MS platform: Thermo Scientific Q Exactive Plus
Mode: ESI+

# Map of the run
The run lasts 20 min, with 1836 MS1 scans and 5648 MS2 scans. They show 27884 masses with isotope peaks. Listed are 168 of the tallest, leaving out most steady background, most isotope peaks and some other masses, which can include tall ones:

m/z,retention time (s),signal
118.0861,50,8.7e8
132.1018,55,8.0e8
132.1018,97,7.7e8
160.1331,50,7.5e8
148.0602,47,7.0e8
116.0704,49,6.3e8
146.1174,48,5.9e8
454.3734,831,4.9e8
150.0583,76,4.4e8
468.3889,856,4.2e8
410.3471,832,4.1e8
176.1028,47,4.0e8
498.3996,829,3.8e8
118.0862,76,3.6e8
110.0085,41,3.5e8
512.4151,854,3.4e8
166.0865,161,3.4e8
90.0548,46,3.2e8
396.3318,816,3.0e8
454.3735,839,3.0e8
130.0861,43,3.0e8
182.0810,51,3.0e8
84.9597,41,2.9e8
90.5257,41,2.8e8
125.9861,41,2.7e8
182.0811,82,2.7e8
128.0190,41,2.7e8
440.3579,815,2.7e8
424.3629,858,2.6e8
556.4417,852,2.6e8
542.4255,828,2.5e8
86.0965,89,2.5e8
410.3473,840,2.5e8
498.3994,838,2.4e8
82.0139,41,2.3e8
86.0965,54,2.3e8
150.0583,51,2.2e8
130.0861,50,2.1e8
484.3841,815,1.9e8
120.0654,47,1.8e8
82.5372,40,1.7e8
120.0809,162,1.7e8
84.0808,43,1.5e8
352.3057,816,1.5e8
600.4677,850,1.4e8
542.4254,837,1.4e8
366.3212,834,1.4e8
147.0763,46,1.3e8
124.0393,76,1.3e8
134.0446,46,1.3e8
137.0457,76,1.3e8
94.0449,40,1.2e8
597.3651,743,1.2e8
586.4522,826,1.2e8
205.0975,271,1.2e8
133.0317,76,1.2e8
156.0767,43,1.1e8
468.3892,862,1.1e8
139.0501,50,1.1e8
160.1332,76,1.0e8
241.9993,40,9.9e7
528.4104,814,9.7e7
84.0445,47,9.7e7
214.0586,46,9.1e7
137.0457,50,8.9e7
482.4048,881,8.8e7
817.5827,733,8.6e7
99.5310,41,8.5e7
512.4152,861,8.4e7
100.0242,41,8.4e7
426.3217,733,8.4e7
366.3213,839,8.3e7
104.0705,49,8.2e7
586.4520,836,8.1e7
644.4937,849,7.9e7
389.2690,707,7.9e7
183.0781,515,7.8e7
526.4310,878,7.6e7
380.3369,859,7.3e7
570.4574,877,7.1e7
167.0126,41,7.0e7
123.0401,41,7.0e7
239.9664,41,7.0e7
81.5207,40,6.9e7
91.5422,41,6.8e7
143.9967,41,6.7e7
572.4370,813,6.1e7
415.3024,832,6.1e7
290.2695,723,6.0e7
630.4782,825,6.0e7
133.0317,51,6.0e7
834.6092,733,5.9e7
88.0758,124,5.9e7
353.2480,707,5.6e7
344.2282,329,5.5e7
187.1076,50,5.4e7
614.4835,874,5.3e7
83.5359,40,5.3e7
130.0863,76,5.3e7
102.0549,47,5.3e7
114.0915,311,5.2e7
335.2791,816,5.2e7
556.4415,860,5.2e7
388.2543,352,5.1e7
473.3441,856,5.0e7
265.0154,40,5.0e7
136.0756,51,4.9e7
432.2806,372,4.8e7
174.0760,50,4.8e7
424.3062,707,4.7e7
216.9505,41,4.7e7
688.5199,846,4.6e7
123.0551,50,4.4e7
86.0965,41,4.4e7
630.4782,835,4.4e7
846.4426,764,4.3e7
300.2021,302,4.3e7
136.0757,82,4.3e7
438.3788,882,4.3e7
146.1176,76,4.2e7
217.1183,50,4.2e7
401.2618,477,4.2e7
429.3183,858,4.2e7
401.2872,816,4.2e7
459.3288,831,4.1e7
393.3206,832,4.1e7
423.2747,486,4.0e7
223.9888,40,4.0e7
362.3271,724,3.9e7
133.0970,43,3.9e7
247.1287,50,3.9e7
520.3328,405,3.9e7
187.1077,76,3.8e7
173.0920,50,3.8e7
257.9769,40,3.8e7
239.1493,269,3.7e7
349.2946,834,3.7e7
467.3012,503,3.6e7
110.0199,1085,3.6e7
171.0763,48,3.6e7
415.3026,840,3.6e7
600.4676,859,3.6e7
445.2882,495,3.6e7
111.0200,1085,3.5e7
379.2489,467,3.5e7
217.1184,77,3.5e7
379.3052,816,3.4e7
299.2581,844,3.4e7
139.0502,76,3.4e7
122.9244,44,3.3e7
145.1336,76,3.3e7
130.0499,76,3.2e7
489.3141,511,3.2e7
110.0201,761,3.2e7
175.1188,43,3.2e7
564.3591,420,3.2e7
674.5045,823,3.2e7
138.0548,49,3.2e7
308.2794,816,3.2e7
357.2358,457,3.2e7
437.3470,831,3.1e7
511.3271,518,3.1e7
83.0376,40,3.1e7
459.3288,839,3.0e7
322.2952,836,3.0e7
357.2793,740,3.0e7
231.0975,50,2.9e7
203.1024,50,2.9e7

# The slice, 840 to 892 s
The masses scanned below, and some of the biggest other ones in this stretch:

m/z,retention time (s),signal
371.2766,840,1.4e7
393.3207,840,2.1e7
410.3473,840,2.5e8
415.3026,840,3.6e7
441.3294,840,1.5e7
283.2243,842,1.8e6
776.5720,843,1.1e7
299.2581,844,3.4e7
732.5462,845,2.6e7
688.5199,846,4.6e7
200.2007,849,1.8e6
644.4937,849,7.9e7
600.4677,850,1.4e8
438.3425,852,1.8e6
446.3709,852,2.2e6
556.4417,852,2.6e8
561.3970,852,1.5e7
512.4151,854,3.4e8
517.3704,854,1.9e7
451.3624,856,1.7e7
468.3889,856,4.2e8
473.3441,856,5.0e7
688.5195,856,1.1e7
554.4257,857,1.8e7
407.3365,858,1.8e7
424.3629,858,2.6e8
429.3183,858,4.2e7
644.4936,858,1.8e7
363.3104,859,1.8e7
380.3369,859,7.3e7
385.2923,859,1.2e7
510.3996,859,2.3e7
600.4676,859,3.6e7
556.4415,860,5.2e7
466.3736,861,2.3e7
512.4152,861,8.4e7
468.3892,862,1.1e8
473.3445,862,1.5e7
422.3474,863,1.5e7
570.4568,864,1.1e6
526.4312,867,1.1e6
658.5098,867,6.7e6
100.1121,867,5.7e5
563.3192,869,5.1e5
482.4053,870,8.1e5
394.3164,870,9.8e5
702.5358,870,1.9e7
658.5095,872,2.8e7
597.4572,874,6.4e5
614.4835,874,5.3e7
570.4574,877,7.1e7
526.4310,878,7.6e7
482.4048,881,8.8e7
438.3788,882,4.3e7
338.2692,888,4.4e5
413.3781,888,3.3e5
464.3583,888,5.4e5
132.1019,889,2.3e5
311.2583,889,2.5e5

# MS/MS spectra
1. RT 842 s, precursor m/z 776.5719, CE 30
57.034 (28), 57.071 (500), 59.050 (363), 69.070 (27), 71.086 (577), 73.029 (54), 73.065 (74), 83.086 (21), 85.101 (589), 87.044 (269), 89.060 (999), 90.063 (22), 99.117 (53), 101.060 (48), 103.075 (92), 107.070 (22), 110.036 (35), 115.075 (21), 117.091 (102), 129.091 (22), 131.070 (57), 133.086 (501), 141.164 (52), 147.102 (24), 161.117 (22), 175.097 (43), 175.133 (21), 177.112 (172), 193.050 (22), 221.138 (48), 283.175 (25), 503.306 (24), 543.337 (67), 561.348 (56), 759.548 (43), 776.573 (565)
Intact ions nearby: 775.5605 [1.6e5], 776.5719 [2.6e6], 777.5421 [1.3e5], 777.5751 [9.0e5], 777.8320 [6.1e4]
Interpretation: C38H82NO14+; most likely C38H78O14 as [M+NH4]+. No structure assigned. Likely class: Organooxygen compounds.
Ranked candidates for C38H78O14 [M+NH4]+:
- CCCCCCCCCCCCOCCOCCOCCOCCOCCOCCOCCOCCOCCOCCOCCOCCOCCO 0.47
- none of these 0.53
Fragment ions:
- 57.071 = C4H9+
- 59.050 = C3H7O+
- 71.086 = C5H11+
- 73.029 = C3H5O2+
- 73.065 = C4H9O+
- 85.101 = C6H13+
- 87.044 = C4H7O2+
- 89.060 = C4H9O2+
- 99.117 = C7H15+
- 101.060 = C5H9O2+
- 103.075 = C5H11O2+
- 117.091 = C6H13O2+
- 131.070 = C6H11O3+
- 133.086 = C6H13O3+
- 141.164 = C10H21+
- 175.097 = C8H15O4+
- 177.112 = C8H17O4+
- 221.138 = C10H21O5+
- 561.348 = C25H53O13+
- 759.548 = C38H79O14+
- 776.573 = C38H82NO14+ precursor

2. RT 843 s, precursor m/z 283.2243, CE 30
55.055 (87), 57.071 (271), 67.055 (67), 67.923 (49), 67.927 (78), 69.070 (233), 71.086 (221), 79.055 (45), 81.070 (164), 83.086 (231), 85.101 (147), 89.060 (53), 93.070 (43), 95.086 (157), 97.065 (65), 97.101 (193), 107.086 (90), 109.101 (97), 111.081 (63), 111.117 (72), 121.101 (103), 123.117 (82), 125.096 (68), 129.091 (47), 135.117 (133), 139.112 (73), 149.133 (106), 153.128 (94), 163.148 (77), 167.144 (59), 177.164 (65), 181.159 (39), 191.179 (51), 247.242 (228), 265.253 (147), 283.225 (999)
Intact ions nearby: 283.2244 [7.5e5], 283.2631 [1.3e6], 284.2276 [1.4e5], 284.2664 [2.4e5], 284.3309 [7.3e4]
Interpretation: C15H32NaO3+; most likely C15H32O3 as [M+Na]+. No structure assigned. Likely class: Organooxygen compounds. This ion alone may not settle the call.
Fragment ions:
- 55.055 = C4H7+
- 57.071 = C4H9+
- 67.055 = C5H7+
- 69.070 = C5H9+
- 71.086 = C5H11+
- 79.055 = C6H7+
- 81.070 = C6H9+
- 83.086 = C6H11+
- 85.101 = C6H13+
- 93.070 = C7H9+
- 95.086 = C7H11+
- 97.065 = C6H9O+
- 97.101 = C7H13+
- 107.086 = C8H11+
- 109.101 = C8H13+
- 111.081 = C7H11O+
- 111.117 = C8H15+
- 121.101 = C9H13+
- 123.117 = C9H15+
- 125.096 = C8H13O+
- 129.091 = C7H13O2+
- 135.117 = C10H15+
- 139.112 = C9H15O+
- 149.133 = C11H17+
- 153.128 = C10H17O+
- 163.148 = C12H19+
- 177.164 = C13H21+
- 181.159 = C12H21O+
- 191.179 = C14H23+
- 283.225 = C15H32NaO3+ precursor

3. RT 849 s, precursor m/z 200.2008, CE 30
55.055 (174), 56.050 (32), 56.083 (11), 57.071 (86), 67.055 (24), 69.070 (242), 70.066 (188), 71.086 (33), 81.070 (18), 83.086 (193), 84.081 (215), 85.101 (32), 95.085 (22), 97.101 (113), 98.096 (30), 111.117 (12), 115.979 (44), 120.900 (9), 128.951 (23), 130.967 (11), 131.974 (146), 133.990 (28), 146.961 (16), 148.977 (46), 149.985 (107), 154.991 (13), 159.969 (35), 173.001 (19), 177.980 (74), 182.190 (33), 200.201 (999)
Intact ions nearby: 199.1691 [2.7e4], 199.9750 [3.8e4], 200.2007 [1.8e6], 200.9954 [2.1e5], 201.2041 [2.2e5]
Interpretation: C12H26NO+; most likely C12H25NO as [M+H]+. No structure assigned.
Fragment ions:
- 55.055 = C4H7+
- 56.050 = C3H6N+
- 57.071 = C4H9+
- 67.055 = C5H7+
- 69.070 = C5H9+
- 70.066 = C4H8N+
- 71.086 = C5H11+
- 81.070 = C6H9+
- 83.086 = C6H11+
- 84.081 = C5H10N+
- 85.101 = C6H13+
- 95.085 = C7H11+
- 97.101 = C7H13+
- 98.096 = C6H12N+
- 111.117 = C8H15+
- 182.190 = C12H24N+
- 200.201 = C12H26NO+ precursor

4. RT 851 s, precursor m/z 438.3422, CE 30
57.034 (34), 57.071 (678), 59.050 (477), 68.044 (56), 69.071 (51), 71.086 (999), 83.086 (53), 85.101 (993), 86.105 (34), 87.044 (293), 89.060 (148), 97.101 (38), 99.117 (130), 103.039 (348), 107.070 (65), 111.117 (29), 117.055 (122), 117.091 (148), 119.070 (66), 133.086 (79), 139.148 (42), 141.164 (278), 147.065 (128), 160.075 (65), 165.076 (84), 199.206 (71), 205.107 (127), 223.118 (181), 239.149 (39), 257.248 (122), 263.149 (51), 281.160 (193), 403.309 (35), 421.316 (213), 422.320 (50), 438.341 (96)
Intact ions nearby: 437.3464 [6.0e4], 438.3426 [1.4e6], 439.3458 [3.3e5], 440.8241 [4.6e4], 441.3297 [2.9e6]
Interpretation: C22H48NO7+; most likely C22H44O7 as [M+NH4]+. No structure assigned.
Fragment ions:
- 57.071 = C4H9+
- 59.050 = C3H7O+
- 69.071 = C5H9+
- 71.086 = C5H11+
- 83.086 = C6H11+
- 85.101 = C6H13+
- 87.044 = C4H7O2+
- 89.060 = C4H9O2+
- 99.117 = C7H15+
- 103.039 = C4H7O3+
- 107.070 = C4H11O3+
- 117.055 = C5H9O3+
- 117.091 = C6H13O2+
- 119.070 = C5H11O3+
- 133.086 = C6H13O3+
- 139.148 = C10H19+
- 141.164 = C10H21+
- 147.065 = C6H11O4+
- 160.075 = C10H10NO+
- 165.076 = C6H13O5+
- 199.206 = C13H27O+
- 205.107 = C9H17O5+
- 223.118 = C9H19O6+
- 257.248 = C16H33O2+
- 281.160 = C12H25O7+
- 421.316 = C22H45O7+
- 438.341 = C22H48NO7+ precursor

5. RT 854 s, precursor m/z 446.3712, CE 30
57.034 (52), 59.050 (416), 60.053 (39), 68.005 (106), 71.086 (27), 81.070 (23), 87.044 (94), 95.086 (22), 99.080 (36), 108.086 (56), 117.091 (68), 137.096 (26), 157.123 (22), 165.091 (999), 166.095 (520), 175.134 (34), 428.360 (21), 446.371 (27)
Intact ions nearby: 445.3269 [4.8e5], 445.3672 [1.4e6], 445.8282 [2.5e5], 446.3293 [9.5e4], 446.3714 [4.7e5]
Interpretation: C29H49O3+; most likely C29H48O3 as [M+H]+. No structure assigned. Likely class: Prenol lipids. What was isolated is the M+1 isotope of that ion.

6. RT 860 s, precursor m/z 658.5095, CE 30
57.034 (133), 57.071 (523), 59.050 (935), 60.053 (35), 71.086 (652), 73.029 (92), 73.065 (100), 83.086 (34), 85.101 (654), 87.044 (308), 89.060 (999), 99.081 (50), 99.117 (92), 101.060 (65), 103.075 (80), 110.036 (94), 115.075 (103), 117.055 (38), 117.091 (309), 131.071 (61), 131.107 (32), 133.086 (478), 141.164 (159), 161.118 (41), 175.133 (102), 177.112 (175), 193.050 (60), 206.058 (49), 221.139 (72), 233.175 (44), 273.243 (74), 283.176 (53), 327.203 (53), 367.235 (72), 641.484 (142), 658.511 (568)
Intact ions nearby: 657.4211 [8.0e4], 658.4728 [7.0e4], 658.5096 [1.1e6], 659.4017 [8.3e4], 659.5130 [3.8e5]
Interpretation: C33H72NO11+; most likely C33H68O11 as [M+NH4]+. No structure assigned. Likely class: Organooxygen compounds.
Ranked candidates for C33H68O11 [M+NH4]+:
- CCCCCCCCCCOCC(C)OCC(C)OCC(C)OCCOCCOCCOCCOCCOCCOCCO 0.49
- none of these 0.51
Fragment ions:
- 57.034 = C3H5O+
- 57.071 = C4H9+
- 59.050 = C3H7O+
- 71.086 = C5H11+
- 73.029 = C3H5O2+
- 73.065 = C4H9O+
- 85.101 = C6H13+
- 87.044 = C4H7O2+
- 89.060 = C4H9O2+
- 99.081 = C6H11O+
- 99.117 = C7H15+
- 101.060 = C5H9O2+
- 103.075 = C5H11O2+
- 115.075 = C6H11O2+
- 117.091 = C6H13O2+
- 131.071 = C6H11O3+
- 133.086 = C6H13O3+
- 141.164 = C10H21+
- 161.118 = C8H17O3+
- 175.133 = C9H19O3+
- 177.112 = C8H17O4+
- 193.050 = C10H9O4+
- 221.139 = C10H21O5+
- 233.175 = C12H25O4+
- 273.243 = C16H33O3+
- 283.176 = C12H27O7+
- 327.203 = C14H31O8+
- 641.484 = C33H69O11+
- 658.511 = C33H72NO11+ precursor

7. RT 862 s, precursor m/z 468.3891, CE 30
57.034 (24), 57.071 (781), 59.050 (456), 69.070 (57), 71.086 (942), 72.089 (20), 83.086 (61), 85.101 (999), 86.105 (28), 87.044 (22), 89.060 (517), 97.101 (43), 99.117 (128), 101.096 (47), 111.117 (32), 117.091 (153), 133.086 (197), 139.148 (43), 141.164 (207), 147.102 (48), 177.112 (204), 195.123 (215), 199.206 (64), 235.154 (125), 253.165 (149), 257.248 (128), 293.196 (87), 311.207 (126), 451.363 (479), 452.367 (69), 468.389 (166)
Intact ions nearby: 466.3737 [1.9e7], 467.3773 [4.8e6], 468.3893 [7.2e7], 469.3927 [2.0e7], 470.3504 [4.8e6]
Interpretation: [M+NH4]+ of C24H50O7; a weak lead is Hexaethylene glycol monododecyl ether, CCCCCCCCCCCCOCCOCCOCCOCCOCCOCCO or something close to it. Likely class: Organooxygen compounds.
Fragment ions:
- 57.071 = C4H9+
- 59.050 = C3H7O+
- 69.070 = C5H9+
- 71.086 = C5H11+
- 83.086 = C6H11+
- 85.101 = C6H13+
- 97.101 = C7H13+
- 99.117 = C7H15+
- 101.096 = C6H13O+
- 117.091 = C6H13O2+
- 139.148 = C10H19+
- 141.164 = C10H21+
- 147.102 = C7H15O3+
- 195.123 = C8H19O5+
- 199.206 = C13H27O+
- 235.154 = C11H23O5+
- 253.165 = C11H25O6+
- 257.248 = C16H33O2+
- 311.207 = C14H31O7+
- 451.363 = C24H51O7+
- 468.389 = C24H54NO7+ precursor

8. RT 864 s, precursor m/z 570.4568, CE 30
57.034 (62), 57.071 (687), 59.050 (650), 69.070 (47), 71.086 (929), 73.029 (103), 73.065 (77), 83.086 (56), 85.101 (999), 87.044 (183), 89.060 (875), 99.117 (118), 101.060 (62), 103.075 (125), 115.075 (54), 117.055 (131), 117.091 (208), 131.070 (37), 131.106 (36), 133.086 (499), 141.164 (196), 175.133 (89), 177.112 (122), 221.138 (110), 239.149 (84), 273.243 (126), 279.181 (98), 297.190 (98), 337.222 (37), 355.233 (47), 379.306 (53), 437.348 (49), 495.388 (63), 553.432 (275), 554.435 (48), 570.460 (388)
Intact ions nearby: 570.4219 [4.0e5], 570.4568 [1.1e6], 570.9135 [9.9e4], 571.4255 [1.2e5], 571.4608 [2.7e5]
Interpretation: C29H64NO9+; most likely C29H60O9 as [M+NH4]+. No structure assigned. Likely class: Organooxygen compounds.
Ranked candidates for C29H60O9 [M+NH4]+:
- CCCCCCCCCCOCC(C)OCC(C)OCC(C)OCCOCCOCCOCCOCCO (in silico) 0.21
- none of these 0.79
Fragment ions:
- 57.034 = C3H5O+
- 57.071 = C4H9+
- 59.050 = C3H7O+
- 69.070 = C5H9+
- 71.086 = C5H11+
- 73.029 = C3H5O2+
- 73.065 = C4H9O+
- 83.086 = C6H11+
- 85.101 = C6H13+
- 87.044 = C4H7O2+
- 89.060 = C4H9O2+
- 99.117 = C7H15+
- 101.060 = C5H9O2+
- 103.075 = C5H11O2+
- 115.075 = C6H11O2+
- 117.055 = C5H9O3+
- 117.091 = C6H13O2+
- 133.086 = C6H13O3+
- 141.164 = C10H21+
- 175.133 = C9H19O3+
- 177.112 = C8H17O4+
- 221.138 = C10H21O5+
- 239.149 = C10H23O6+
- 273.243 = C16H33O3+
- 279.181 = C13H27O6+
- 297.190 = C13H29O7+
- 355.233 = C16H35O8+
- 379.306 = C20H43O6+
- 437.348 = C23H49O7+
- 495.388 = C26H55O8+
- 553.432 = C29H61O9+
- 570.460 = C29H64NO9+ precursor

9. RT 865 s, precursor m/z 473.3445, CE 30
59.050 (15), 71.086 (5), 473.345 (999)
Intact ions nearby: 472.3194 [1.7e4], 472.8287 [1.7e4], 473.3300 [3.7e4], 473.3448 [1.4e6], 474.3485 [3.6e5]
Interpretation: Elutes with scan 7, and together they fit one molecule, C24H50O7, as [M+NH4]+ there and [M+Na]+ here. That would make the ion C24H50NaO7+.
Fragment ions:
- 59.050 = C3H7O+
- 71.086 = C5H11+
- 473.345 = C24H50NaO7+ precursor

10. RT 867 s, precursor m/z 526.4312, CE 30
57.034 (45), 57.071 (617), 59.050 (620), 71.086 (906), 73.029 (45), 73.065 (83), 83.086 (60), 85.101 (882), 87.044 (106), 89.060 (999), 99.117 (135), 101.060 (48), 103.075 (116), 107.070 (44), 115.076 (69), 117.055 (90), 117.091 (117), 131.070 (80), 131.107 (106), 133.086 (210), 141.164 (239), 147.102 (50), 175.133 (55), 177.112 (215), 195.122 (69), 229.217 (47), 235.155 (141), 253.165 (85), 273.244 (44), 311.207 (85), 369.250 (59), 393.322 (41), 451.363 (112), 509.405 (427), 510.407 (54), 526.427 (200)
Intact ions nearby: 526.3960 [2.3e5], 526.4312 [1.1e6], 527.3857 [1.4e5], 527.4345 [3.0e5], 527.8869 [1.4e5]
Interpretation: C27H60NO8+; most likely C27H56O8 as [M+NH4]+. No structure assigned. Likely class: Organooxygen compounds.
Ranked candidates for C27H56O8 [M+NH4]+:
- CCCCCCCCCCOCC(C)OCC(C)OCC(C)OCCOCCOCCOCCO (in silico) 0.18
- none of these 0.82
Fragment ions:
- 57.034 = C3H5O+
- 57.071 = C4H9+
- 59.050 = C3H7O+
- 71.086 = C5H11+
- 73.029 = C3H5O2+
- 73.065 = C4H9O+
- 83.086 = C6H11+
- 85.101 = C6H13+
- 87.044 = C4H7O2+
- 99.117 = C7H15+
- 101.060 = C5H9O2+
- 103.075 = C5H11O2+
- 107.070 = C4H11O3+
- 115.076 = C6H11O2+
- 117.055 = C5H9O3+
- 117.091 = C6H13O2+
- 131.070 = C6H11O3+
- 131.107 = C7H15O2+
- 141.164 = C10H21+
- 147.102 = C7H15O3+
- 175.133 = C9H19O3+
- 195.122 = C8H19O5+
- 229.217 = C14H29O2+
- 235.155 = C11H23O5+
- 253.165 = C11H25O6+
- 273.244 = C16H33O3+
- 311.207 = C14H31O7+
- 369.250 = C17H37O8+
- 393.322 = C21H45O6+
- 451.363 = C24H51O7+
- 509.405 = C27H57O8+
- 526.427 = C27H60NO8+ precursor

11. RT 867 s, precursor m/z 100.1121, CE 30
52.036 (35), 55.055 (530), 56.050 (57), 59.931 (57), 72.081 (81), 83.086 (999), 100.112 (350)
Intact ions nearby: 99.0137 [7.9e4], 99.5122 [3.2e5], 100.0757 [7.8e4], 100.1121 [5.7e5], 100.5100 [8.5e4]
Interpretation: Composition C6H14N+; not identified further.
Fragment ions:
- 55.055 = C4H7+
- 56.050 = C3H6N+
- 72.081 = C4H10N+
- 83.086 = C6H11+
- 100.112 = C6H14N+ precursor

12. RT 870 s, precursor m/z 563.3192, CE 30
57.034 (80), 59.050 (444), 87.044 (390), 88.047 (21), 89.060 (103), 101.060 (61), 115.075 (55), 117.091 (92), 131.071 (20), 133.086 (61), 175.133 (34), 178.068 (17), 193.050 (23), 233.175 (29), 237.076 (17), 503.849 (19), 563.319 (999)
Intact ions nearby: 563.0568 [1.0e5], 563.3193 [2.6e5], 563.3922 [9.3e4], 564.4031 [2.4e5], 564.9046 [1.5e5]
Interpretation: Best ion formula, uncertain: C27H43N6O7+. This spectrum alone may not be enough to confirm it. The spectrum may be mixed.
Fragment ions:
- 57.034 = C3H5O+
- 59.050 = C3H7O+
- 87.044 = C4H7O2+
- 101.060 = C5H9O2+
- 115.075 = C6H11O2+
- 117.091 = C6H13O2+
- 131.071 = C6H11O3+
- 175.133 = C9H19O3+
- 193.050 = C10H9O4+
- 233.175 = C12H25O4+
- 563.319 = C27H43N6O7+ precursor

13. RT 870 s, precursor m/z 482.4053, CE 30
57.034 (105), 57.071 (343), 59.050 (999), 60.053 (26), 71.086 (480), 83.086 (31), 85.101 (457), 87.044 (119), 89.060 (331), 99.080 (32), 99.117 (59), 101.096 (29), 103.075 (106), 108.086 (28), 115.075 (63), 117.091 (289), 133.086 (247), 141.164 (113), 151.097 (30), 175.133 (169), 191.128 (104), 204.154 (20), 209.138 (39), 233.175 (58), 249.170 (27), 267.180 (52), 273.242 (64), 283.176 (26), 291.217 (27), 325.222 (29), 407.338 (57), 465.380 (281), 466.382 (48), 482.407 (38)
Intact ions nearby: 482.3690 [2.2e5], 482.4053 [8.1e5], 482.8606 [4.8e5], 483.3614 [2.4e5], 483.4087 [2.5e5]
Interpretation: C25H56NO7+; most likely C25H52O7 as [M+NH4]+. No structure assigned. Likely class: Organooxygen compounds.
Ranked candidates for C25H52O7 [M+NH4]+:
- CCCCCCCCCCOCC(C)OCC(C)OCC(C)OCCOCCOCCO (in silico) 0.21
- CCCCCCCCCCCCCOCCOCCOCCOCCOCCOCCO 0.03
- none of these 0.76
Fragment ions:
- 57.034 = C3H5O+
- 57.071 = C4H9+
- 59.050 = C3H7O+
- 71.086 = C5H11+
- 85.101 = C6H13+
- 87.044 = C4H7O2+
- 99.117 = C7H15+
- 103.075 = C5H11O2+
- 115.075 = C6H11O2+
- 117.091 = C6H13O2+
- 141.164 = C10H21+
- 175.133 = C9H19O3+
- 191.128 = C9H19O4+
- 233.175 = C12H25O4+
- 267.180 = C12H27O6+
- 407.338 = C22H47O6+
- 465.380 = C25H53O7+
- 482.407 = C25H56NO7+ precursor

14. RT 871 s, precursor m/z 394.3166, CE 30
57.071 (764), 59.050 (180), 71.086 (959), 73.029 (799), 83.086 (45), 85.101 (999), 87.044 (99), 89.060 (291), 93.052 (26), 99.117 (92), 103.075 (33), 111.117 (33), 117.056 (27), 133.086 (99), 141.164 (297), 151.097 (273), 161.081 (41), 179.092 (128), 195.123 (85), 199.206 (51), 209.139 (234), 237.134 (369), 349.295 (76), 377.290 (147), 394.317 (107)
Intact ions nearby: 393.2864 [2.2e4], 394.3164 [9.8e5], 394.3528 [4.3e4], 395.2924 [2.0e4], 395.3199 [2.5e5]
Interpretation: C20H44NO6+; most likely C20H40O6 as [M+NH4]+. No structure assigned.
Fragment ions:
- 57.071 = C4H9+
- 59.050 = C3H7O+
- 71.086 = C5H11+
- 73.029 = C3H5O2+
- 83.086 = C6H11+
- 85.101 = C6H13+
- 87.044 = C4H7O2+
- 89.060 = C4H9O2+
- 99.117 = C7H15+
- 133.086 = C6H13O3+
- 141.164 = C10H21+
- 151.097 = C6H15O4+
- 161.081 = C7H13O4+
- 179.092 = C7H15O5+
- 195.123 = C8H19O5+
- 199.206 = C13H27O+
- 209.139 = C9H21O5+
- 237.134 = C10H21O6+
- 349.295 = C19H41O5+
- 377.290 = C20H41O6+
- 394.317 = C20H44NO6+ precursor

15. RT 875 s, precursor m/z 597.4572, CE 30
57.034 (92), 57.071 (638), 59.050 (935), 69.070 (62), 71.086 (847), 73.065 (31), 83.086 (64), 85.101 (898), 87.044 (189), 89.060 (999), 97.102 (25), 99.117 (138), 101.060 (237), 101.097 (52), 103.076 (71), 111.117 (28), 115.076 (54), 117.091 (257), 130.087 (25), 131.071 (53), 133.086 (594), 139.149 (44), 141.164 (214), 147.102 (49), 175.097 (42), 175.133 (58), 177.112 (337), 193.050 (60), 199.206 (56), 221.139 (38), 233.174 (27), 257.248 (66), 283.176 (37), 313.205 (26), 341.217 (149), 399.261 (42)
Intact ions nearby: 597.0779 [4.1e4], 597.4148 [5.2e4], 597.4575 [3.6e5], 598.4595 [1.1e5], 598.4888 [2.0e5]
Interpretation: C31H65O10+; most likely C31H64O10 as [M+H]+. No structure assigned. Likely class: Organooxygen compounds.
Ranked candidates for C31H64O10 [M+H]+:
- CCCCCCCCCCCCCOCCOCCOCCOCCOCCOCCOCCOCCOCCO 0.29
- CC(C)CCCCCCCCCCOCCOCCOCCOCCOCCOCCOCCOCCOCCO 0.06
- CCCCCCCCCCC(C)COCCOCCOCCOCCOCCOCCOCCOCCOCCO 0.03
- none of these 0.62
Fragment ions:
- 57.034 = C3H5O+
- 57.071 = C4H9+
- 59.050 = C3H7O+
- 69.070 = C5H9+
- 71.086 = C5H11+
- 83.086 = C6H11+
- 85.101 = C6H13+
- 87.044 = C4H7O2+
- 89.060 = C4H9O2+
- 99.117 = C7H15+
- 101.060 = C5H9O2+
- 101.097 = C6H13O+
- 103.076 = C5H11O2+
- 115.076 = C6H11O2+
- 117.091 = C6H13O2+
- 131.071 = C6H11O3+
- 133.086 = C6H13O3+
- 139.149 = C10H19+
- 141.164 = C10H21+
- 147.102 = C7H15O3+
- 175.097 = C8H15O4+
- 175.133 = C9H19O3+
- 177.112 = C8H17O4+
- 193.050 = C10H9O4+
- 199.206 = C13H27O+
- 257.248 = C16H33O2+
- 341.217 = C15H33O8+

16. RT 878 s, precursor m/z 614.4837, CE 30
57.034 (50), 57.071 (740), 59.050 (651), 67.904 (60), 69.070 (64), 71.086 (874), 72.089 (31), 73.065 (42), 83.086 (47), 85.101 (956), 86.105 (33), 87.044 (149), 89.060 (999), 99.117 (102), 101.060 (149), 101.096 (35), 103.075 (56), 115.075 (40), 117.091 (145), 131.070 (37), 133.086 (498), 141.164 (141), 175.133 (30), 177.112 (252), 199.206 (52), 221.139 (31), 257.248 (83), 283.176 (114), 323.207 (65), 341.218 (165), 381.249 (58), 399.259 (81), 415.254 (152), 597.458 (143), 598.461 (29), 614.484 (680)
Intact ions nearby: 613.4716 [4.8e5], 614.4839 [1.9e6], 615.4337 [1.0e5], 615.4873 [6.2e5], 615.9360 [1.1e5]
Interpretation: Appears at about the same time as scan 15, and together they fit one molecule, C31H64O10, as [M+H]+ there and [M+NH4]+ here. [M+NH4]+ of C31H64O10; a weak lead is CCCCCCCCCCOCC(C)OCC(C)OCC(C)OCCOCCOCCOCCOCCOCCO or something close to it.
Fragment ions:
- 57.034 = C3H5O+
- 57.071 = C4H9+
- 59.050 = C3H7O+
- 69.070 = C5H9+
- 71.086 = C5H11+
- 73.065 = C4H9O+
- 83.086 = C6H11+
- 85.101 = C6H13+
- 87.044 = C4H7O2+
- 89.060 = C4H9O2+
- 99.117 = C7H15+
- 101.060 = C5H9O2+
- 103.075 = C5H11O2+
- 117.091 = C6H13O2+
- 133.086 = C6H13O3+
- 141.164 = C10H21+
- 177.112 = C8H17O4+
- 199.206 = C13H27O+
- 257.248 = C16H33O2+
- 283.176 = C12H27O7+
- 323.207 = C15H31O7+
- 341.218 = C15H33O8+
- 399.259 = C18H39O9+
- 415.254 = C18H39O10+
- 597.458 = C31H65O10+
- 614.484 = C31H68NO10+ precursor

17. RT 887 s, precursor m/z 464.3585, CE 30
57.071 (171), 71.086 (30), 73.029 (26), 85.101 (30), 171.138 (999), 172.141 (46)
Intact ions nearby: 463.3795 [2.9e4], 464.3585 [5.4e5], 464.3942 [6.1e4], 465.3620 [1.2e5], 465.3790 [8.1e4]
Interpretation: Tetraethylene glycol di(2-ethylhexanoate), CCCCC(CC)C(=O)OCCOCCOCCOCCOC(=O)C(CC)CCCC; C24H46O7, [M+NH4]+. No standard was run. Likely class: Fatty Acyls.
Ranked candidates for C24H46O7 [M+NH4]+:
- Tetraethylene glycol di(2-ethylhexanoate), CCCCC(CC)C(=O)OCCOCCOCCOCCOC(=O)C(CC)CCCC 0.90
- none of these 0.10
Fragment ions:
- 57.071 = C4H9+
- 171.138 = C10H19O2+

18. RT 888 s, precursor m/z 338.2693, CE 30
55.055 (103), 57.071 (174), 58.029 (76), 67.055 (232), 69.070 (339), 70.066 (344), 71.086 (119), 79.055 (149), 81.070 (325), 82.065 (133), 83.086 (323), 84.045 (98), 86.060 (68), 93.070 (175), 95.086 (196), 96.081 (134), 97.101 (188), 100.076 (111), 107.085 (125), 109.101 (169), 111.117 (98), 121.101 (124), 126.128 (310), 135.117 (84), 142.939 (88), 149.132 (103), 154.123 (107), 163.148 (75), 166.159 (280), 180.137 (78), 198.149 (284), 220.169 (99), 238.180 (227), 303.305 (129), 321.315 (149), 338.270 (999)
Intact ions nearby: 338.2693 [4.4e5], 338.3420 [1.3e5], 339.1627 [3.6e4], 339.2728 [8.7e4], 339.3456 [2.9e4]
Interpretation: Composition C20H36NO3+; not identified further.
Fragment ions:
- 55.055 = C4H7+
- 57.071 = C4H9+
- 58.029 = C2H4NO+
- 67.055 = C5H7+
- 69.070 = C5H9+
- 70.066 = C4H8N+
- 71.086 = C5H11+
- 79.055 = C6H7+
- 81.070 = C6H9+
- 82.065 = C5H8N+
- 83.086 = C6H11+
- 84.045 = C4H6NO+
- 86.060 = C4H8NO+
- 93.070 = C7H9+
- 95.086 = C7H11+
- 96.081 = C6H10N+
- 97.101 = C7H13+
- 100.076 = C5H10NO+
- 107.085 = C8H11+
- 109.101 = C8H13+
- 111.117 = C8H15+
- 121.101 = C9H13+
- 126.128 = C8H16N+
- 135.117 = C10H15+
- 149.132 = C11H17+
- 154.123 = C9H16NO+
- 163.148 = C12H19+
- 166.159 = C11H20N+
- 180.137 = C11H18NO+
- 198.149 = C11H20NO2+
- 220.169 = C14H22NO+
- 238.180 = C14H24NO2+
- 338.270 = C20H36NO3+ precursor

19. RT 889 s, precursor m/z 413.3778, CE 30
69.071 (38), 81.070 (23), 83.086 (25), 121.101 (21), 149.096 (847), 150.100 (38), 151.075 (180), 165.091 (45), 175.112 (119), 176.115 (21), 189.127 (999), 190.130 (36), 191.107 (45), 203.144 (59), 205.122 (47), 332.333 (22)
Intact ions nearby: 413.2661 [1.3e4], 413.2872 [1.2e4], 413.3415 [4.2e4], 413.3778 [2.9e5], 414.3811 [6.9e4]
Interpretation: [M+H-H2O]+ of C29H50O2; a weak lead is alpha-Tocopherol, Cc1c(C)c2c(c(C)c1O)CCC(C)(CCCC(C)CCCC(C)CCCC(C)C)O2 or something close to it. Likely class: Prenol lipids.
Fragment ions:
- 149.096 = C10H13O+
- 175.112 = C12H15O+
- 189.127 = C13H17O+

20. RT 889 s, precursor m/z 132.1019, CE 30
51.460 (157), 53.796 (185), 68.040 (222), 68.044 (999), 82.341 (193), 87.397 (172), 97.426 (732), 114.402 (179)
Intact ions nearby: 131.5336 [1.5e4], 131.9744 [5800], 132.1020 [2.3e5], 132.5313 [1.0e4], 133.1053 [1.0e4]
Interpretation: Best ion formula, uncertain: C6H14NO2+. This ion alone may not settle the call. Much of the strong signal is not assigned to this ion.

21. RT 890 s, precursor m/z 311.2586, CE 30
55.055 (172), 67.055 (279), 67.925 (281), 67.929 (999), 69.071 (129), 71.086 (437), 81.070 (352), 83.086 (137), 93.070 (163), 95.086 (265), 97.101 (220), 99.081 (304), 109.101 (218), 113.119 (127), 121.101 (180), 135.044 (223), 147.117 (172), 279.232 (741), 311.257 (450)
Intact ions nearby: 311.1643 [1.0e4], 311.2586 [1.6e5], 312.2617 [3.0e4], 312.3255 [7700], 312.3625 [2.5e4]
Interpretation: Composition C19H35O3+; not identified further. Likely class: Fatty Acyls.
Ranked candidates for C19H34O3 [M+H]+:
- S-Methoprene, COC(C)(C)CCCC(C)CC=CC(C)=CC(=O)OC(C)C 0.06
- none of these 0.94
Fragment ions:
- 55.055 = C4H7+
- 67.055 = C5H7+
- 69.071 = C5H9+
- 71.086 = C5H11+
- 81.070 = C6H9+
- 83.086 = C6H11+
- 93.070 = C7H9+
- 95.086 = C7H11+
- 97.101 = C7H13+
- 99.081 = C6H11O+
- 109.101 = C8H13+
- 121.101 = C9H13+
- 147.117 = C11H15+
- 279.232 = C18H31O2+
- 311.257 = C19H35O3+ precursor

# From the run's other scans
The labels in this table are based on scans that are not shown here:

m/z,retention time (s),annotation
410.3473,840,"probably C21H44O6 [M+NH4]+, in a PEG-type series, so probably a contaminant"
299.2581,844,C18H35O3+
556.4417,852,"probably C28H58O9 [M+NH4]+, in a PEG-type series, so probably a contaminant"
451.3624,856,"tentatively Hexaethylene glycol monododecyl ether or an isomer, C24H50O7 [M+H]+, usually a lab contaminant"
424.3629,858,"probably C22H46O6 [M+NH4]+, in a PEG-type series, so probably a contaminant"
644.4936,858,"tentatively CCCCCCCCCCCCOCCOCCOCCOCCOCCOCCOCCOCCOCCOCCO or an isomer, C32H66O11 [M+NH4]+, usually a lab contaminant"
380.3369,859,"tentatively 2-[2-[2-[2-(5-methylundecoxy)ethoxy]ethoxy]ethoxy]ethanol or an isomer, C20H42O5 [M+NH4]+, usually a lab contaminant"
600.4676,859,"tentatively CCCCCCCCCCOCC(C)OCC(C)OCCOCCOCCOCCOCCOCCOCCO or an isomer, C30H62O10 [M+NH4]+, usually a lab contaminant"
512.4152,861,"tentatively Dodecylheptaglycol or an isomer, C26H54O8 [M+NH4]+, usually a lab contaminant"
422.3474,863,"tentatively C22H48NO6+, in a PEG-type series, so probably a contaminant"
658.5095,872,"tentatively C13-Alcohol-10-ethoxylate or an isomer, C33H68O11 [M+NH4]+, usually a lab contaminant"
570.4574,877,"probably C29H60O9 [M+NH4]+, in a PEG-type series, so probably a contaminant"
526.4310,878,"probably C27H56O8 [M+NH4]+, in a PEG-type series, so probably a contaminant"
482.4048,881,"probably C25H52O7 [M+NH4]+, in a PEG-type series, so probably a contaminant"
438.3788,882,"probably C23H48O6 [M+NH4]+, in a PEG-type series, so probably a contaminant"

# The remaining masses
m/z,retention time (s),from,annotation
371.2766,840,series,"probably an ethoxylated polymer, one of a series 44.026 Da apart in neutral mass"
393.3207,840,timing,"probably [M+H]+ of the molecule that gives 410.3473 (C21H44O6), in a PEG-type series, so probably a contaminant"
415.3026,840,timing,"probably [M+Na]+ of the molecule that gives 410.3473 (C21H44O6), in a PEG-type series, so probably a contaminant"
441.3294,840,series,"probably an ethoxylated polymer, one of a series 44.026 Da apart in neutral mass"
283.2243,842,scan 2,probably C15H32O3 [M+Na]+
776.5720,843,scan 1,"probably C38H78O14 [M+NH4]+, in a PEG-type series, so probably a contaminant"
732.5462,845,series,"probably an ethoxylated polymer, one of a series 44.026 Da apart in neutral mass"
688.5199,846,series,"probably an ethoxylated polymer, one of a series 44.026 Da apart in neutral mass"
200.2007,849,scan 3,probably C12H25NO [M+H]+
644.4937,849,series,"probably an ethoxylated polymer, one of a series 44.026 Da apart in neutral mass"
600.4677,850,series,"probably an ethoxylated polymer, one of a series 44.026 Da apart in neutral mass"
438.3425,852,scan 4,probably C22H44O7 [M+NH4]+
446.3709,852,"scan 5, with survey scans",probably an isotope peak of 445.3675
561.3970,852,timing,"probably [M+Na]+ of the molecule that gives 556.4417 (C28H58O9), in a PEG-type series, so probably a contaminant"
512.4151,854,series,"probably an ethoxylated polymer, one of a series 44.026 Da apart in neutral mass"
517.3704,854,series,"probably an ethoxylated polymer, one of a series 44.026 Da apart in neutral mass"
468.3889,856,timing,"probably [M+NH4]+ of the molecule that gives 451.3624 (tentatively Hexaethylene glycol monododecyl ether or an isomer), usually a lab contaminant"
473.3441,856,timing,"probably [M+Na]+ of the molecule that gives 451.3624 (tentatively Hexaethylene glycol monododecyl ether or an isomer), usually a lab contaminant"
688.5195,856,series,"probably an ethoxylated polymer, one of a series 44.026 Da apart in neutral mass"
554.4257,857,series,"probably an ethoxylated polymer, one of a series 44.026 Da apart in neutral mass"
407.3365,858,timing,"probably [M+H]+ of the molecule that gives 424.3629 (C22H46O6), in a PEG-type series, so probably a contaminant"
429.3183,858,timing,"probably [M+Na]+ of the molecule that gives 424.3629 (C22H46O6), in a PEG-type series, so probably a contaminant"
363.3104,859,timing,"probably [M+H]+ of the molecule that gives 380.3369 (C20H42O5), usually a lab contaminant"
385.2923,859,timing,"probably [M+Na]+ of the molecule that gives 380.3369 (C20H42O5), usually a lab contaminant"
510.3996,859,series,"probably an ethoxylated polymer, one of a series 44.026 Da apart in neutral mass"
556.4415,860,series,"probably an ethoxylated polymer, one of a series 44.026 Da apart in neutral mass"
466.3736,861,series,"probably an ethoxylated polymer, one of a series 44.026 Da apart in neutral mass"
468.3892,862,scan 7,"tentatively Hexaethylene glycol monododecyl ether or an isomer, C24H50O7 [M+NH4]+, usually a lab contaminant"
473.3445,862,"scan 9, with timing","probably [M+Na]+ of the molecule that gives 468.3892 (tentatively Hexaethylene glycol monododecyl ether or an isomer), usually a lab contaminant"
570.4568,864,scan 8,probably C29H60O9 [M+NH4]+
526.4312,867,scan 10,probably C27H56O8 [M+NH4]+
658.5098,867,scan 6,probably C33H68O11 [M+NH4]+
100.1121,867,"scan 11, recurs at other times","C6H14N+ (perhaps background, or a peak's tail)"
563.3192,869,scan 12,tentatively C27H43N6O7+ (the spectrum may be mixed)
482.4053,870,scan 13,probably C25H52O7 [M+NH4]+
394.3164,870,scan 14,probably C20H40O6 [M+NH4]+
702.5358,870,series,"probably an ethoxylated polymer, one of a series 44.026 Da apart in neutral mass"
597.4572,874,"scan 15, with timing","probably [M+H]+ of the molecule that gives 614.4835 (C31H64O10), usually a lab contaminant"
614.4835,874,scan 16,"tentatively CCCCCCCCCCOCC(C)OCC(C)OCC(C)OCCOCCOCCOCCOCCOCCO or an isomer, C31H64O10 [M+NH4]+, usually a lab contaminant"
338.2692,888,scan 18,C20H36NO3+
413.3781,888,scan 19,"tentatively alpha-Tocopherol or an isomer, C29H50O2 [M+H-H2O]+"
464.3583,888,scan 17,"Tetraethylene glycol di(2-ethylhexanoate), C24H46O7 [M+NH4]+, usually a lab contaminant"
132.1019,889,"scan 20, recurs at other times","tentatively C6H14NO2+ (the spectrum may be mixed) (perhaps background, or a peak's tail)"
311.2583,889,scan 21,C19H35O3+

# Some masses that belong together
- At 840 s, 3 masses probably come from one molecule, C21H44O6, in a PEG-type series, so probably a contaminant: 410.3473 [M+NH4]+, 393.3207 [M+H]+ and 415.3026 [M+Na]+.
- At 852 s, 2 masses probably come from one molecule, C28H58O9, in a PEG-type series, so probably a contaminant: 556.4417 [M+NH4]+ and 561.3970 [M+Na]+.
- At 856 s, 3 masses probably come from one molecule, tentatively Hexaethylene glycol monododecyl ether or an isomer (C24H50O7), usually a lab contaminant: 451.3624 [M+H]+, 473.3441 [M+Na]+ and 468.3889 [M+NH4]+.
- At 858 s, 3 masses probably come from one molecule, C22H46O6, in a PEG-type series, so probably a contaminant: 424.3629 [M+NH4]+, 407.3365 [M+H]+ and 429.3183 [M+Na]+.
- At 859 s, 3 masses probably come from one molecule, tentatively 2-[2-[2-[2-(5-methylundecoxy)ethoxy]ethoxy]ethoxy]ethanol or an isomer (C20H42O5), usually a lab contaminant: 380.3369 [M+NH4]+, 363.3104 [M+H]+ and 385.2923 [M+Na]+.
- At 862 s, 2 masses probably come from one molecule, tentatively Hexaethylene glycol monododecyl ether or an isomer (C24H50O7), usually a lab contaminant: 468.3892 [M+NH4]+ and 473.3445 [M+Na]+.
- At 874 s, 2 masses probably come from one molecule, tentatively CCCCCCCCCCOCC(C)OCC(C)OCC(C)OCCOCCOCCOCCOCCOCCO or an isomer (C31H64O10), usually a lab contaminant: 614.4835 [M+NH4]+ and 597.4572 [M+H]+.